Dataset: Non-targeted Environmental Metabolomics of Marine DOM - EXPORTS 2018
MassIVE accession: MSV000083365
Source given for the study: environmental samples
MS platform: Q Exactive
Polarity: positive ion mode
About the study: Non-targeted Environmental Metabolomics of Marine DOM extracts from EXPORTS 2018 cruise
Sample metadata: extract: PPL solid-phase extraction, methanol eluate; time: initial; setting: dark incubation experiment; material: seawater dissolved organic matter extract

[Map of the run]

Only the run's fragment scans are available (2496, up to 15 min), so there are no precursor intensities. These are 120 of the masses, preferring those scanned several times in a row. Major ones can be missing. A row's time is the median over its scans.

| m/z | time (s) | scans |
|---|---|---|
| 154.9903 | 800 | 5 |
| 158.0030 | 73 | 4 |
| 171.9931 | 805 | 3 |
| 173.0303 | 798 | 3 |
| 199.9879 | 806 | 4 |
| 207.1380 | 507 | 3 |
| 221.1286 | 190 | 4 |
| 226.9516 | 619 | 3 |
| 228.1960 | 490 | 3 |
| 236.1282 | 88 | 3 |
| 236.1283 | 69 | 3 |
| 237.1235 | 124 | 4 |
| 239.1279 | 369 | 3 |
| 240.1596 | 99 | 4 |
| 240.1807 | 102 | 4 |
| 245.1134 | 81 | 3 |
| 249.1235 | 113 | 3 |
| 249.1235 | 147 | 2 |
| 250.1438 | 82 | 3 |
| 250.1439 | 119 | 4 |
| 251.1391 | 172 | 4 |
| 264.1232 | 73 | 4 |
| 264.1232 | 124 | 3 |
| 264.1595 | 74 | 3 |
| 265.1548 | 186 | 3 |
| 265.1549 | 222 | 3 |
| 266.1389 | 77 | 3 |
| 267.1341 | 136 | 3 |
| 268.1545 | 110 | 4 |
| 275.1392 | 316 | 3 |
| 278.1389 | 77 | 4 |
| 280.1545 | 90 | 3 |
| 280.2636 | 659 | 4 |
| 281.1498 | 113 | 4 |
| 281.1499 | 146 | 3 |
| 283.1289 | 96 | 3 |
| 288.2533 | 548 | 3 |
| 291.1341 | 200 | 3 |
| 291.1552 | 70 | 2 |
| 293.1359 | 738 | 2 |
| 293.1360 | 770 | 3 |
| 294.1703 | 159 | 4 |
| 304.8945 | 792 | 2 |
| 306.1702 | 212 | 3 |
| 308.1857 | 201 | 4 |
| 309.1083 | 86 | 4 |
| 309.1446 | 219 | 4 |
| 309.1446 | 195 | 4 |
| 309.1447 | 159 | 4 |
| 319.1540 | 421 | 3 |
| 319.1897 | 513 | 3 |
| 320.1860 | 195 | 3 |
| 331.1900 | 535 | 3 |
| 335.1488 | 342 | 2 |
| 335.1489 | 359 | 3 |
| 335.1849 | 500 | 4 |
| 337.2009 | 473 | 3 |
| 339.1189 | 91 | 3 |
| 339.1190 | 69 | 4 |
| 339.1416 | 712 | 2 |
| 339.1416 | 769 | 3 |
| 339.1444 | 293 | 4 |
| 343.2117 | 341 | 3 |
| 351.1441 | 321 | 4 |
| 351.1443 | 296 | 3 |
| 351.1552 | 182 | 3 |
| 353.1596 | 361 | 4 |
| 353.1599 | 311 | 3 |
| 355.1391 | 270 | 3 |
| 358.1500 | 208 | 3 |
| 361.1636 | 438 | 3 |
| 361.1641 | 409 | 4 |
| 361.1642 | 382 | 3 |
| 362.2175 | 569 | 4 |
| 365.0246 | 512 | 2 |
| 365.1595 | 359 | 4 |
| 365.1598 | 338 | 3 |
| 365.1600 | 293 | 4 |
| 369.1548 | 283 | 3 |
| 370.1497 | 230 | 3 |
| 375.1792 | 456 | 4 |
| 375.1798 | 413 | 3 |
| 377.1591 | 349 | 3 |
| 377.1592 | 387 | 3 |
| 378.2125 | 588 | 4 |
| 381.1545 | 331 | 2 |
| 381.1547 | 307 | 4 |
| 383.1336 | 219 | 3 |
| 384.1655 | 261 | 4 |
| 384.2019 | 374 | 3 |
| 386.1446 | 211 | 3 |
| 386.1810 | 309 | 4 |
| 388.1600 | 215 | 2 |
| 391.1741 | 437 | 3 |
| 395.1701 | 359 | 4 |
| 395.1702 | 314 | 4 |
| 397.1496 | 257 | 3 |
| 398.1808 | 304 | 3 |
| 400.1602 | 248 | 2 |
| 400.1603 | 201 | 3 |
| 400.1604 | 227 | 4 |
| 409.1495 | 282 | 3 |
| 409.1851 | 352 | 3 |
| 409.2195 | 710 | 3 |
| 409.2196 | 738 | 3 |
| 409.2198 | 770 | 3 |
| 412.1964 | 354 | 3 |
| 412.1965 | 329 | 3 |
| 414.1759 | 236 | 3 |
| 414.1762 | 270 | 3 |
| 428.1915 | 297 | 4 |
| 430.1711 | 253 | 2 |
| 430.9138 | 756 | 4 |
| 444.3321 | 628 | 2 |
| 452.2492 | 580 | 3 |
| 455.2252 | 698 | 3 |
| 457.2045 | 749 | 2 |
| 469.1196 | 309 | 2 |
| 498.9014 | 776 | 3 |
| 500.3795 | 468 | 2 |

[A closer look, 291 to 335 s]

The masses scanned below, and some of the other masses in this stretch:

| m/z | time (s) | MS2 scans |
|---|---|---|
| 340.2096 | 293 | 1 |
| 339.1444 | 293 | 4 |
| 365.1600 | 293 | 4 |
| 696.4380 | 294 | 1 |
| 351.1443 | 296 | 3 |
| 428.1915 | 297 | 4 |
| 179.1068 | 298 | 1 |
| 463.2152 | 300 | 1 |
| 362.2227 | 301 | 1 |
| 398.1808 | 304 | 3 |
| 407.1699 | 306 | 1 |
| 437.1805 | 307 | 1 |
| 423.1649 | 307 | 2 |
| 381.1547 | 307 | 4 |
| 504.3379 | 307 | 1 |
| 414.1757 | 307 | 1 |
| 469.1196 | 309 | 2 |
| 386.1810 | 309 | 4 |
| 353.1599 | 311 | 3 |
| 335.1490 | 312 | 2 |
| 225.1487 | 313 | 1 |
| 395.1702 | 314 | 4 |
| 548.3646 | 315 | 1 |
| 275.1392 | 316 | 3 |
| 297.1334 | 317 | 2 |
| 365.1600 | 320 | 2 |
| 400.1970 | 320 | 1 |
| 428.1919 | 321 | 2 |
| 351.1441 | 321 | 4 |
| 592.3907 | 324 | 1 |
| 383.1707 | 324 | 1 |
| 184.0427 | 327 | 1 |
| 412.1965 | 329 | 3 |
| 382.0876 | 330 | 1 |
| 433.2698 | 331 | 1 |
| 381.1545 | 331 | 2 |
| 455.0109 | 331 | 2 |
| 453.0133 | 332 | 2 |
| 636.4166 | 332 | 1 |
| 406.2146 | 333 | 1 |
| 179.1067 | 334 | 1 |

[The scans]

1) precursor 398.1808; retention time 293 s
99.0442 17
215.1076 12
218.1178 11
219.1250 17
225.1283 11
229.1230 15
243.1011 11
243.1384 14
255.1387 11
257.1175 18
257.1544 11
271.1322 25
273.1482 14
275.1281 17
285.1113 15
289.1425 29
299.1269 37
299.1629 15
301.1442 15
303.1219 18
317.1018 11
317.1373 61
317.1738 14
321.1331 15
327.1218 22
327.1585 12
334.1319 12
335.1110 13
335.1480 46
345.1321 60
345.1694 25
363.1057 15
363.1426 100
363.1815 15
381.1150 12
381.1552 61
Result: Likely formula C19H24O8 ([M+NH4]+, ion C19H28NO8+).

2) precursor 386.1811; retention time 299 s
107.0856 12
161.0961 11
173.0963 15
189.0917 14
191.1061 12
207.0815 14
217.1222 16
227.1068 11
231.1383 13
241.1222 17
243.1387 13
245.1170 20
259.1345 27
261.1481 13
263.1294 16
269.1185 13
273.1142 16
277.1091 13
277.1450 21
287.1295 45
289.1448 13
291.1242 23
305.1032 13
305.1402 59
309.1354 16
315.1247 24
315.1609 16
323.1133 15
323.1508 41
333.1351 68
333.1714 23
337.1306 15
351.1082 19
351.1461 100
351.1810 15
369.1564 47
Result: Composition C18H28NO8+; not identified further. A better scan would help confirm this.

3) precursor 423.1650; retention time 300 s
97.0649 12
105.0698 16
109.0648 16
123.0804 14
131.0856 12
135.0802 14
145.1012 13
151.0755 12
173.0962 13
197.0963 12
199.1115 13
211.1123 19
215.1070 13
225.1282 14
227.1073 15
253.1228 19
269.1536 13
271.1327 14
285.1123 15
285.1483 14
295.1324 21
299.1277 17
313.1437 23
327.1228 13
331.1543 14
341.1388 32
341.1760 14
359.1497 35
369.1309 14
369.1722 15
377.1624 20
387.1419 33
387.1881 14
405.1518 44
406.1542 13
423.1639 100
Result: Likely formula C21H26O9 ([M+H]+, ion C21H27O9+). Likely class: Prenol lipids.
Peak assignments: 97.0649: C6H9O+; 105.0698: C8H9+; 109.0648: C7H9O+; 131.0856: C10H11+; 135.0802: C9H11O+; 145.1012: C11H13+; 151.0755: C9H11O2+; 173.0962: C12H13O+; 197.0963: C14H13O+; 199.1115: C14H15O+; 211.1123: C15H15O+; 215.1070: C14H15O2+; 225.1282: C16H17O+ loss of C5H10O8; 227.1073: C15H15O2+ loss of C6H12O7; 253.1228: C17H17O2+ loss of C4H10O7; 269.1536: C18H21O2+ loss of C3H6O7; 271.1327: C17H19O3+ loss of C4H8O6; 285.1123: C17H17O4+ loss of C4H10O5; 285.1483: C18H21O3+ loss of C3H6O6; 295.1324: C19H19O3+; 299.1277: C18H19O4+ loss of C3H8O5; 313.1437: C19H21O4+ loss of C2H6O5; 327.1228: C19H19O5+; 331.1543: C19H23O5+ loss of C2H4O4; 341.1388: C20H21O5+; 359.1497: C20H23O6+ loss of CH2O2 + H2O; 423.1639: C21H27O9+ precursor

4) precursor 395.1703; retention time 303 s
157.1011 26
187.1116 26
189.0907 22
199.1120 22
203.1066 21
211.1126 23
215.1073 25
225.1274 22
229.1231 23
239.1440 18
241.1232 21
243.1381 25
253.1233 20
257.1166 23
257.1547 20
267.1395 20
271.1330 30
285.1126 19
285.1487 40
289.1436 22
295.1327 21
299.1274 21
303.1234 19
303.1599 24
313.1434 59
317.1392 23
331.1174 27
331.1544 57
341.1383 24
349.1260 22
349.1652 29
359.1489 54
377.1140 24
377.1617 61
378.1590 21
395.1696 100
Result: Likely formula C20H26O8 ([M+H]+, ion C20H27O8+). Likely class: Prenol lipids.
Peak assignments: 157.1011: C12H13+; 187.1116: C13H15O+; 189.0907: C12H13O2+; 199.1120: C14H15O+ loss of C6H12O7; 203.1066: C13H15O2+ loss of C7H12O6; 211.1126: C15H15O+ loss of C5H12O7; 215.1073: C14H15O2+ loss of C6H12O6; 225.1274: C16H17O+ loss of C4H10O7; 229.1231: C15H17O2+ loss of C5H10O6; 239.1440: C17H19O+ loss of C3H8O7; 241.1232: C16H17O2+ loss of C4H10O6; 243.1381: C16H19O2+ loss of C4H8O6; 253.1233: C17H17O2+; 257.1166: C16H17O3+ loss of C4H10O5; 257.1547: C17H21O2+ loss of C3H6O6; 271.1330: C17H19O3+ loss of C3H8O5; 285.1126: C17H17O4+; 285.1487: C18H21O3+ loss of C2H6O5; 289.1436: C17H21O4+ loss of C3H6O4; 295.1327: C19H19O3+; 299.1274: C18H19O4+; 303.1234: C17H19O5+ loss of C3H8O3; 303.1599: C18H23O4+ loss of C2H4O4; 313.1434: C19H21O4+; 317.1392: C18H21O5+ loss of C2H6O3; 331.1174: C18H19O6+; 331.1544: C19H23O5+ loss of CH2O2 + H2O; 341.1383: C20H21O5+ loss of 3 H2O; 349.1652: C19H25O6+ loss of CH2O2; 359.1489: C20H23O6+ loss of 2 H2O; 395.1696: C20H27O8+ precursor

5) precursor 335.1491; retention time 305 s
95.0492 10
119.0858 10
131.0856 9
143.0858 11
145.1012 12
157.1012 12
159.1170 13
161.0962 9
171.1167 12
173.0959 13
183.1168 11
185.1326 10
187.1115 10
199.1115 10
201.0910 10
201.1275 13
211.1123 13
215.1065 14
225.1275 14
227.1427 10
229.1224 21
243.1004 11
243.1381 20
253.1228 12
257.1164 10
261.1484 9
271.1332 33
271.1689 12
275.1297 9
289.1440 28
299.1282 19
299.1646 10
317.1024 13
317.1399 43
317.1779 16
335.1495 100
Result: Likely formula C18H22O6 ([M+H]+, ion C18H23O6+).
Peak assignments: 95.0492: C6H7O+; 119.0858: C9H11+; 131.0856: C10H11+; 143.0858: C11H11+ loss of C7H12O6; 145.1012: C11H13+ loss of C7H10O6; 157.1012: C12H13+ loss of C6H10O6; 159.1170: C12H15+ loss of C6H8O6; 161.0962: C11H13O+ loss of C7H10O5; 171.1167: C13H15+ loss of C5H8O6; 173.0959: C12H13O+ loss of C6H10O5; 183.1168: C14H15+ loss of C4H8O6; 185.1326: C14H17+ loss of C4H6O6; 187.1115: C13H15O+ loss of C5H8O5; 199.1115: C14H15O+ loss of C4H8O5; 201.0910: C13H13O2+ loss of C5H10O4; 201.1275: C14H17O+ loss of C4H6O5; 211.1123: C15H15O+ loss of C3H8O5; 215.1065: C14H15O2+ loss of C4H8O4; 225.1275: C16H17O+ loss of C2H6O5; 227.1427: C16H19O+ loss of C2H4O5; 229.1224: C15H17O2+ loss of C3H6O4; 243.1381: C16H19O2+ loss of C2H4O4; 253.1228: C17H17O2+; 257.1164: C16H17O3+ loss of C2H6O3; 261.1484: C16H21O3+ loss of C2H2O3; 271.1332: C17H19O3+ loss of CH2O2 + H2O; 289.1440: C17H21O4+ loss of CH2O2; 299.1282: C18H19O4+ loss of 2 H2O; 335.1495: C18H23O6+ precursor

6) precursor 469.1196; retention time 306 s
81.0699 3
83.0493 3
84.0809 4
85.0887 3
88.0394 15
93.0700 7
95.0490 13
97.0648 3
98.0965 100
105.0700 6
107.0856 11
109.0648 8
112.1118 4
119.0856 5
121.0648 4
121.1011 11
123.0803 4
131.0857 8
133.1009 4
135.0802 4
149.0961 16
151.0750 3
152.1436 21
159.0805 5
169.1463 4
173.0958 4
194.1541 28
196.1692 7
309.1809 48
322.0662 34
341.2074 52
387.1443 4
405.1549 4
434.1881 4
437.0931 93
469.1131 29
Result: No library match. Formula: undetermined. Neutral losses: CH4O to 437.0931. Fragments with one fitting formula: 152.1436 C10H18N+, 149.0961 C10H13O+, 131.0857 C10H11+, 121.1011 C9H13+, 109.0648 C7H9O+, 107.0856 C8H11+, 105.0700 C8H9+, 98.0965 C6H12N+, 95.0490 C6H7O+, 93.0700 C7H9+, 88.0394 C3H6NO2+.

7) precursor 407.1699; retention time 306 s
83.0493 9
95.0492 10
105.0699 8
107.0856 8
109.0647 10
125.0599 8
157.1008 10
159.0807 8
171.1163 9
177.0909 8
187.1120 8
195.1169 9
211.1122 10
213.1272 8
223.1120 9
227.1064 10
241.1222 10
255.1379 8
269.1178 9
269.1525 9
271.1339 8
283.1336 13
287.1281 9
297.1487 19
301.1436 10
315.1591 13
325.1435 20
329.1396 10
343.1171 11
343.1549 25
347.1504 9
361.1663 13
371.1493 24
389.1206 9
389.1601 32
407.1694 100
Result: Likely formula C21H26O8 ([M+H]+, ion C21H27O8+).
Peak assignments: 83.0493: C5H7O+; 95.0492: C6H7O+; 105.0699: C8H9+; 107.0856: C8H11+; 109.0647: C7H9O+; 125.0599: C7H9O2+; 157.1008: C12H13+; 159.0807: C11H11O+; 171.1163: C13H15+; 177.0909: C11H13O2+; 187.1120: C13H15O+; 195.1169: C15H15+; 211.1122: C15H15O+ loss of C6H12O7; 213.1272: C15H17O+ loss of C6H10O7; 223.1120: C16H15O+ loss of C5H12O7; 227.1064: C15H15O2+ loss of C6H12O6; 241.1222: C16H17O2+ loss of C5H10O6; 255.1379: C17H19O2+ loss of C4H8O6; 269.1178: C17H17O3+ loss of C4H10O5; 271.1339: C17H19O3+ loss of C4H8O5; 283.1336: C18H19O3+ loss of C3H8O5; 287.1281: C17H19O4+ loss of C4H8O4; 297.1487: C19H21O3+ loss of C2H6O5; 301.1436: C18H21O4+ loss of C3H6O4; 315.1591: C19H23O4+ loss of C2H4O4; 325.1435: C20H21O4+; 343.1171: C19H19O6+; 343.1549: C20H23O5+ loss of CH2O2 + H2O; 371.1493: C21H23O6+ loss of 2 H2O; 389.1601: C21H25O7+ loss of H2O; 407.1694: C21H27O8+ precursor

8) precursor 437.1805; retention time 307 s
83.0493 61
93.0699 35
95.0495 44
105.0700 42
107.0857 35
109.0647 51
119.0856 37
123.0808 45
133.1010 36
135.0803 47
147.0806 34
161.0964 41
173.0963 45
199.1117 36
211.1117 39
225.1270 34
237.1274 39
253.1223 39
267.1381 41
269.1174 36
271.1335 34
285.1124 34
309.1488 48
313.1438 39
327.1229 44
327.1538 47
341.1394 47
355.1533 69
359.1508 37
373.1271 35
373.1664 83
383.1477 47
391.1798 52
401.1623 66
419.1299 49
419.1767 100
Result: Best ion formula, uncertain: C22H29O9+.
Chance of each structure for C22H28O9 [M+H]+: holocanthone, CC(=O)OC1C(=O)OC2CC3C(C)=CC(=O)C(O)C3(C)C3C4(O)OCC23C1C(C)C4O: 0.15; other: 0.85
Peak assignments: 83.0493: C5H7O+; 93.0699: C7H9+; 95.0495: C6H7O+; 105.0700: C8H9+; 107.0857: C8H11+; 109.0647: C7H9O+; 119.0856: C9H11+; 133.1010: C10H13+; 135.0803: C9H11O+; 147.0806: C10H11O+; 161.0964: C11H13O+; 173.0963: C12H13O+; 199.1117: C14H15O+; 211.1117: C15H15O+; 225.1270: C16H17O+; 237.1274: C17H17O+; 253.1223: C17H17O2+ loss of C5H12O7; 267.1381: C18H19O2+ loss of C4H10O7; 269.1174: C17H17O3+ loss of C5H12O6; 271.1335: C17H19O3+ loss of C5H10O6; 285.1124: C17H17O4+ loss of C5H12O5; 309.1488: C20H21O3+; 313.1438: C19H21O4+ loss of C3H8O5; 327.1229: C19H19O5+; 341.1394: C20H21O5+; 355.1533: C21H23O5+

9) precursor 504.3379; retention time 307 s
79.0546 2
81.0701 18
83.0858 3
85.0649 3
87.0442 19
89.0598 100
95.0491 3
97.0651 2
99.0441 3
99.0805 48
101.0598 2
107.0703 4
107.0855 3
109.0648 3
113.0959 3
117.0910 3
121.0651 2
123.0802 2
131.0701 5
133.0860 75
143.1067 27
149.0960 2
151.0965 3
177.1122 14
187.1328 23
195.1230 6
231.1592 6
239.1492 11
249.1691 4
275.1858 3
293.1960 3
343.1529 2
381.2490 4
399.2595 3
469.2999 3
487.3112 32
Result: Likely formula C22H46O11 ([M+NH4]+, ion C22H50NO11+). Likely class: Organooxygen compounds.
Peak assignments: 81.0701: C6H9+; 87.0442: C4H7O2+; 89.0598: C4H9O2+; 99.0805: C6H11O+; 131.0701: C6H11O3+; 133.0860: C6H13O3+; 143.1067: C8H15O2+; 177.1122: C8H17O4+; 187.1328: C10H19O3+; 195.1230: C8H19O5+; 231.1592: C12H23O4+; 239.1492: C10H23O6+; 249.1691: C12H25O5+; 487.3112: C22H47O11+ loss of NH3

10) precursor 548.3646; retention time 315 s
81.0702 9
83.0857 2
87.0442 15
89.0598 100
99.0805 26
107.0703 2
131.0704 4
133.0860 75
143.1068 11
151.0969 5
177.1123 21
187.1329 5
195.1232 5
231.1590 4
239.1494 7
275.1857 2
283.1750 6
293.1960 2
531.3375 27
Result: Level 3: related to the [M+NH4]+ ion of undecaethylene glycol, OCCOCCOCCOCCOCCOCCOCCOCCOCCOCCOCCO, with +C2H4 (+28.0313 Da). So [M+NH4]+ of C24H50O12. The formula is firmer than the structure.
Peak assignments: 87.0442: C4H7O2+; 89.0598: C4H9O2+; 131.0704: C6H11O3+; 133.0860: C6H13O3+; 177.1123: C8H17O4+; 531.3375: C24H51O12+ loss of NH3

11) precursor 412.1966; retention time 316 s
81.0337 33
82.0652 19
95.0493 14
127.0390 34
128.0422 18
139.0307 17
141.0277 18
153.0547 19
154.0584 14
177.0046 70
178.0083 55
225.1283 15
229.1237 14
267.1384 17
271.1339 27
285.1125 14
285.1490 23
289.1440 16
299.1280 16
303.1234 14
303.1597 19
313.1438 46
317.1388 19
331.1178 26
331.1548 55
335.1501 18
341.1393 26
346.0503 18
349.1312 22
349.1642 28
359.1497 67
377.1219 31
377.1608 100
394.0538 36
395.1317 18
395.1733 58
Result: Likely formula C20H26O8 ([M+NH4]+, ion C20H30NO8+).
Peak assignments: 81.0337: C5H5O+; 95.0493: C6H7O+; 127.0390: C6H7O3+; 153.0547: C8H9O3+; 225.1283: C16H17O+; 267.1384: C18H19O2+; 271.1339: C17H19O3+; 285.1125: C17H17O4+; 285.1490: C18H21O3+; 289.1440: C17H21O4+ loss of C3H9NO4; 299.1280: C18H19O4+; 303.1234: C17H19O5+; 303.1597: C18H23O4+ loss of C2H7NO4; 313.1438: C19H21O4+; 317.1388: C18H21O5+; 331.1178: C18H19O6+; 331.1548: C19H23O5+; 335.1501: C18H23O6+ loss of C2H7NO2; 341.1393: C20H21O5+; 349.1642: C19H25O6+ loss of CH5NO2; 359.1497: C20H23O6+ loss of 2 H2O + NH3

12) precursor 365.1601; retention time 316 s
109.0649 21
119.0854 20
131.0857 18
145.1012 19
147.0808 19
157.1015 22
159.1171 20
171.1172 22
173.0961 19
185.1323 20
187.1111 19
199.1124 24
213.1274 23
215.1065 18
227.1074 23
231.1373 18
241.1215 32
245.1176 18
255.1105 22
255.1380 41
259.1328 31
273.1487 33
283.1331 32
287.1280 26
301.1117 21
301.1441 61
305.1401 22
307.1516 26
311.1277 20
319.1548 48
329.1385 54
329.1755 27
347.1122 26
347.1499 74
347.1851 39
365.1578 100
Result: Likely formula C19H24O7 ([M+H]+, ion C19H25O7+).
Peak assignments: 109.0649: C7H9O+; 119.0854: C9H11+; 131.0857: C10H11+; 145.1012: C11H13+; 147.0808: C10H11O+; 157.1015: C12H13+; 159.1171: C12H15+; 171.1172: C13H15+ loss of C6H10O7; 173.0961: C12H13O+ loss of C7H12O6; 185.1323: C14H17+ loss of C5H8O7; 187.1111: C13H15O+ loss of C6H10O6; 199.1124: C14H15O+ loss of C5H10O6; 213.1274: C15H17O+ loss of C4H8O6; 215.1065: C14H15O2+ loss of C5H10O5; 227.1074: C15H15O2+ loss of C4H10O5; 231.1373: C15H19O2+ loss of C4H6O5; 241.1215: C16H17O2+ loss of C3H8O5; 245.1176: C15H17O3+ loss of C4H8O4; 255.1380: C17H19O2+ loss of C2H6O5; 259.1328: C16H19O3+ loss of C3H6O4; 273.1487: C17H21O3+ loss of C2H4O4; 283.1331: C18H19O3+; 287.1280: C17H19O4+ loss of C2H6O3; 301.1441: C18H21O4+ loss of CH2O2 + H2O; 311.1277: C19H19O4+ loss of 3 H2O; 319.1548: C18H23O5+ loss of CH2O2; 329.1385: C19H21O5+ loss of 2 H2O; 347.1499: C19H23O6+ loss of H2O; 365.1578: C19H25O7+ precursor

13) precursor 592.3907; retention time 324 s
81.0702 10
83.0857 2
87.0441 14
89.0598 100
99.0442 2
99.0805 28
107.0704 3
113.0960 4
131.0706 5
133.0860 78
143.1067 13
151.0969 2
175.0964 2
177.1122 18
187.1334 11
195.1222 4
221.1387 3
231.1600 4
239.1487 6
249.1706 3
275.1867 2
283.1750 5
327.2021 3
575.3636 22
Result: Likely formula C26H54O13 ([M+NH4]+, ion C26H58NO13+). Likely class: Organooxygen compounds.
Peak assignments: 81.0702: C6H9+; 87.0441: C4H7O2+; 89.0598: C4H9O2+; 99.0805: C6H11O+; 113.0960: C7H13O+; 131.0706: C6H11O3+; 133.0860: C6H13O3+; 143.1067: C8H15O2+; 177.1122: C8H17O4+; 187.1334: C10H19O3+; 239.1487: C10H23O6+; 283.1750: C12H27O7+; 575.3636: C26H55O13+ loss of NH3

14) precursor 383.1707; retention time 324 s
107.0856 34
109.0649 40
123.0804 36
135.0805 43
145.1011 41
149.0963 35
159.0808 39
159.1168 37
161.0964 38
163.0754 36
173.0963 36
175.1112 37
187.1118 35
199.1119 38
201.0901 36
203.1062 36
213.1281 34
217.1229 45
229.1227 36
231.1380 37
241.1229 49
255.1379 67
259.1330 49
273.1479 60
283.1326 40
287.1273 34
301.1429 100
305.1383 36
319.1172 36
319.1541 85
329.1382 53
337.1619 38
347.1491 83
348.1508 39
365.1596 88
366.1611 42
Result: Likely formula C19H26O8 ([M+H]+, ion C19H27O8+).
Peak assignments: 107.0856: C8H11+; 109.0649: C7H9O+; 135.0805: C9H11O+; 145.1011: C11H13+; 149.0963: C10H13O+; 159.0808: C11H11O+; 159.1168: C12H15+; 161.0964: C11H13O+; 163.0754: C10H11O2+; 173.0963: C12H13O+; 175.1112: C12H15O+; 187.1118: C13H15O+ loss of C6H12O7; 199.1119: C14H15O+ loss of C5H12O7; 203.1062: C13H15O2+ loss of C6H12O6; 213.1281: C15H17O+ loss of C4H10O7; 217.1229: C14H17O2+ loss of C5H10O6; 229.1227: C15H17O2+ loss of C4H10O6; 231.1380: C15H19O2+ loss of C4H8O6; 241.1229: C16H17O2+; 255.1379: C17H19O2+; 259.1330: C16H19O3+ loss of C3H8O5; 273.1479: C17H21O3+ loss of C2H6O5; 283.1326: C18H19O3+; 287.1273: C17H19O4+; 301.1429: C18H21O4+; 305.1383: C17H21O5+ loss of C2H6O3; 319.1172: C17H19O6+; 319.1541: C18H23O5+ loss of CH2O2 + H2O; 329.1382: C19H21O5+ loss of 3 H2O; 347.1491: C19H23O6+ loss of 2 H2O; 365.1596: C19H25O7+ loss of H2O

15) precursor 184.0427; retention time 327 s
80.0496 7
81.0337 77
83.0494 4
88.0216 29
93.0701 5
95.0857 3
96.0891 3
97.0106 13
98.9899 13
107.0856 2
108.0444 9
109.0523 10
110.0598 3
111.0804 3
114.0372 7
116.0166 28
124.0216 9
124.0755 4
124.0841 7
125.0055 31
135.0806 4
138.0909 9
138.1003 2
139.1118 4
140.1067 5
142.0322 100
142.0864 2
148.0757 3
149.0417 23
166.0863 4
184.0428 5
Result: Likely formula C8H9NO2S ([M+H]+, ion C8H10NO2S+).
Peak assignments: 80.0496: C5H6N+ loss of C3H4O2S; 81.0337: C5H5O+ loss of C3H5NOS; 83.0494: C5H7O+ loss of C3H3NOS; 88.0216: C3H6NS+ loss of C5H4O2; 93.0701: C7H9+ loss of CHNO2S; 97.0106: C5H5S+ loss of C3H5NO2; 98.9899: C4H3OS+ loss of C4H7NO; 108.0444: C6H6NO+ loss of C2H4OS; 114.0372: C5H8NS+ loss of C3H2O2; 116.0166: C4H6NOS+ loss of C4H4O; 124.0216: C6H6NS+ loss of C2H4O2; 124.0755: C7H10NO+ loss of COS; 125.0055: C6H5OS+ loss of C2H5NO; 142.0322: C6H8NOS+ loss of C2H2O; 184.0428: C8H10NO2S+ precursor

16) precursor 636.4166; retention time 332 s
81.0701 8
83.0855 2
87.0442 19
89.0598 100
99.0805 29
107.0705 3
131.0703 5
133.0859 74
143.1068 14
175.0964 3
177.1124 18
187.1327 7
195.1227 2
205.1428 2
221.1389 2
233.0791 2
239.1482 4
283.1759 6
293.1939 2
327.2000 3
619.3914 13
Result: Likely formula C28H58O14 ([M+NH4]+, ion C28H62NO14+).
Peak assignments: 81.0701: C6H9+; 87.0442: C4H7O2+; 89.0598: C4H9O2+; 99.0805: C6H11O+; 131.0703: C6H11O3+; 133.0859: C6H13O3+; 143.1068: C8H15O2+; 177.1124: C8H17O4+; 187.1327: C10H19O3+; 239.1482: C10H23O6+; 283.1759: C12H27O7+; 619.3914: C28H59O14+ loss of NH3

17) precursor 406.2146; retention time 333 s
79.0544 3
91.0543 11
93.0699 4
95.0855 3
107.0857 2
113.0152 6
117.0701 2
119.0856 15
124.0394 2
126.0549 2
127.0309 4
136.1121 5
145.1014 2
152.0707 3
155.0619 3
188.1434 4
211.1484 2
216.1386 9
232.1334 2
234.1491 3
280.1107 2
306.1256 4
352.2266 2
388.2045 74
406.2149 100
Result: Likely formula C23H32ClNO3 ([M+H]+, ion C23H33ClNO3+).
Chance of each structure for C23H32ClNO3 [M+H]+: halichlorine, CC1C=CC(O)C=C(Cl)CCOC(=O)C2=CCC3CCCC4(CCCC14)N3C2: 0.19; other: 0.81
Peak assignments: 91.0543: C7H7+; 93.0699: C7H9+; 95.0855: C7H11+; 113.0152: C6H6Cl+; 119.0856: C9H11+; 127.0309: C7H8Cl+; 136.1121: C9H14N+; 152.0707: C8H10NO2+; 188.1434: C13H18N+; 216.1386: C14H18NO+ loss of C9H15ClO2; 234.1491: C14H20NO2+ loss of C9H13ClO; 306.1256: C17H21ClNO2+ loss of C6H12O; 388.2045: C23H31ClNO2+ loss of H2O; 406.2149: C23H33ClNO3+ precursor

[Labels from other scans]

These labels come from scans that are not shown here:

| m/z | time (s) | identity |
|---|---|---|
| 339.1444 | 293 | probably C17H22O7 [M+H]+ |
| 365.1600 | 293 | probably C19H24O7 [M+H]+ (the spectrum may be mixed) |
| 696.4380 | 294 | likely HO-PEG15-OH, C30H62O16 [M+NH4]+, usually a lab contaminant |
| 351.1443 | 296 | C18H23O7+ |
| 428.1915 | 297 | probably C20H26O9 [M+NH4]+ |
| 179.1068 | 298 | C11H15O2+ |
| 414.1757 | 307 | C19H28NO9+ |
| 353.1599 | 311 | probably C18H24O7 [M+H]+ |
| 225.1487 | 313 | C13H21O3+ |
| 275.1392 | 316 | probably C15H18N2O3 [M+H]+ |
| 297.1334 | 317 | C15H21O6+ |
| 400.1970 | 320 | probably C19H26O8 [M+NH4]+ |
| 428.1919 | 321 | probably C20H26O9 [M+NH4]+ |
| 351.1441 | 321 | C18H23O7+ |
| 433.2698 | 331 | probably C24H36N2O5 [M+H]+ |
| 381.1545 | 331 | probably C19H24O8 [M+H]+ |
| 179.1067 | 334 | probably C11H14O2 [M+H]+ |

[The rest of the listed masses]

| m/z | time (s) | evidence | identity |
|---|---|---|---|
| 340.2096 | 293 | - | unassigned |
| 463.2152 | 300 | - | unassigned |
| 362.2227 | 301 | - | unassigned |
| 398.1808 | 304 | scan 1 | probably C19H24O8 [M+NH4]+ |
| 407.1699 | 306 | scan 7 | probably C21H26O8 [M+H]+ |
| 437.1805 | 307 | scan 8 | tentatively C22H29O9+ |
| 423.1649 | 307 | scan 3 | probably C21H26O9 [M+H]+ |
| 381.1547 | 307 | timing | probably [M+H]+ of the molecule that gives 398.1808 (C19H24O8) |
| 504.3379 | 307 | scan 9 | probably C22H46O11 [M+NH4]+ |
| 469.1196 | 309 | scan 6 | unassigned |
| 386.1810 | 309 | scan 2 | probably C18H28NO8+ |
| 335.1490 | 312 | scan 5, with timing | probably [M+H-H2O]+ of the molecule that gives 353.1599 (C18H24O7) |
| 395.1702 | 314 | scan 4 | probably C20H26O8 [M+H]+ |
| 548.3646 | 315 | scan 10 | probably C24H50O12 [M+NH4]+ |
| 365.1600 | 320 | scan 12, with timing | probably [M+H-H2O]+ of the molecule that gives 400.1970 (C19H26O8) |
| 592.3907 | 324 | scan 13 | probably C26H54O13 [M+NH4]+ |
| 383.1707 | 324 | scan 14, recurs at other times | probably C19H26O8 [M+H]+ (perhaps background, or a peak's tail) |
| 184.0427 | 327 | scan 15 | probably C8H9NO2S [M+H]+ |
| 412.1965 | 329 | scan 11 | probably C20H26O8 [M+NH4]+ |
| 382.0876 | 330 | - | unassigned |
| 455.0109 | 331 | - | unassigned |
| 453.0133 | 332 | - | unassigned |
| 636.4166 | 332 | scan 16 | probably C28H58O14 [M+NH4]+ |
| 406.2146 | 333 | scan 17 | probably C23H32ClNO3 [M+H]+ |

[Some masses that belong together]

- At 304 s, 2 masses probably come from one molecule, C19H24O8: 398.1808 [M+NH4]+ and 381.1547 [M+H]+.
- At 311 s, 2 masses probably come from one molecule, C18H24O7: 353.1599 [M+H]+ and 335.1490 [M+H-H2O]+.
- At 320 s, 2 masses probably come from one molecule, C19H26O8: 400.1970 [M+NH4]+ and 365.1600 [M+H-H2O]+.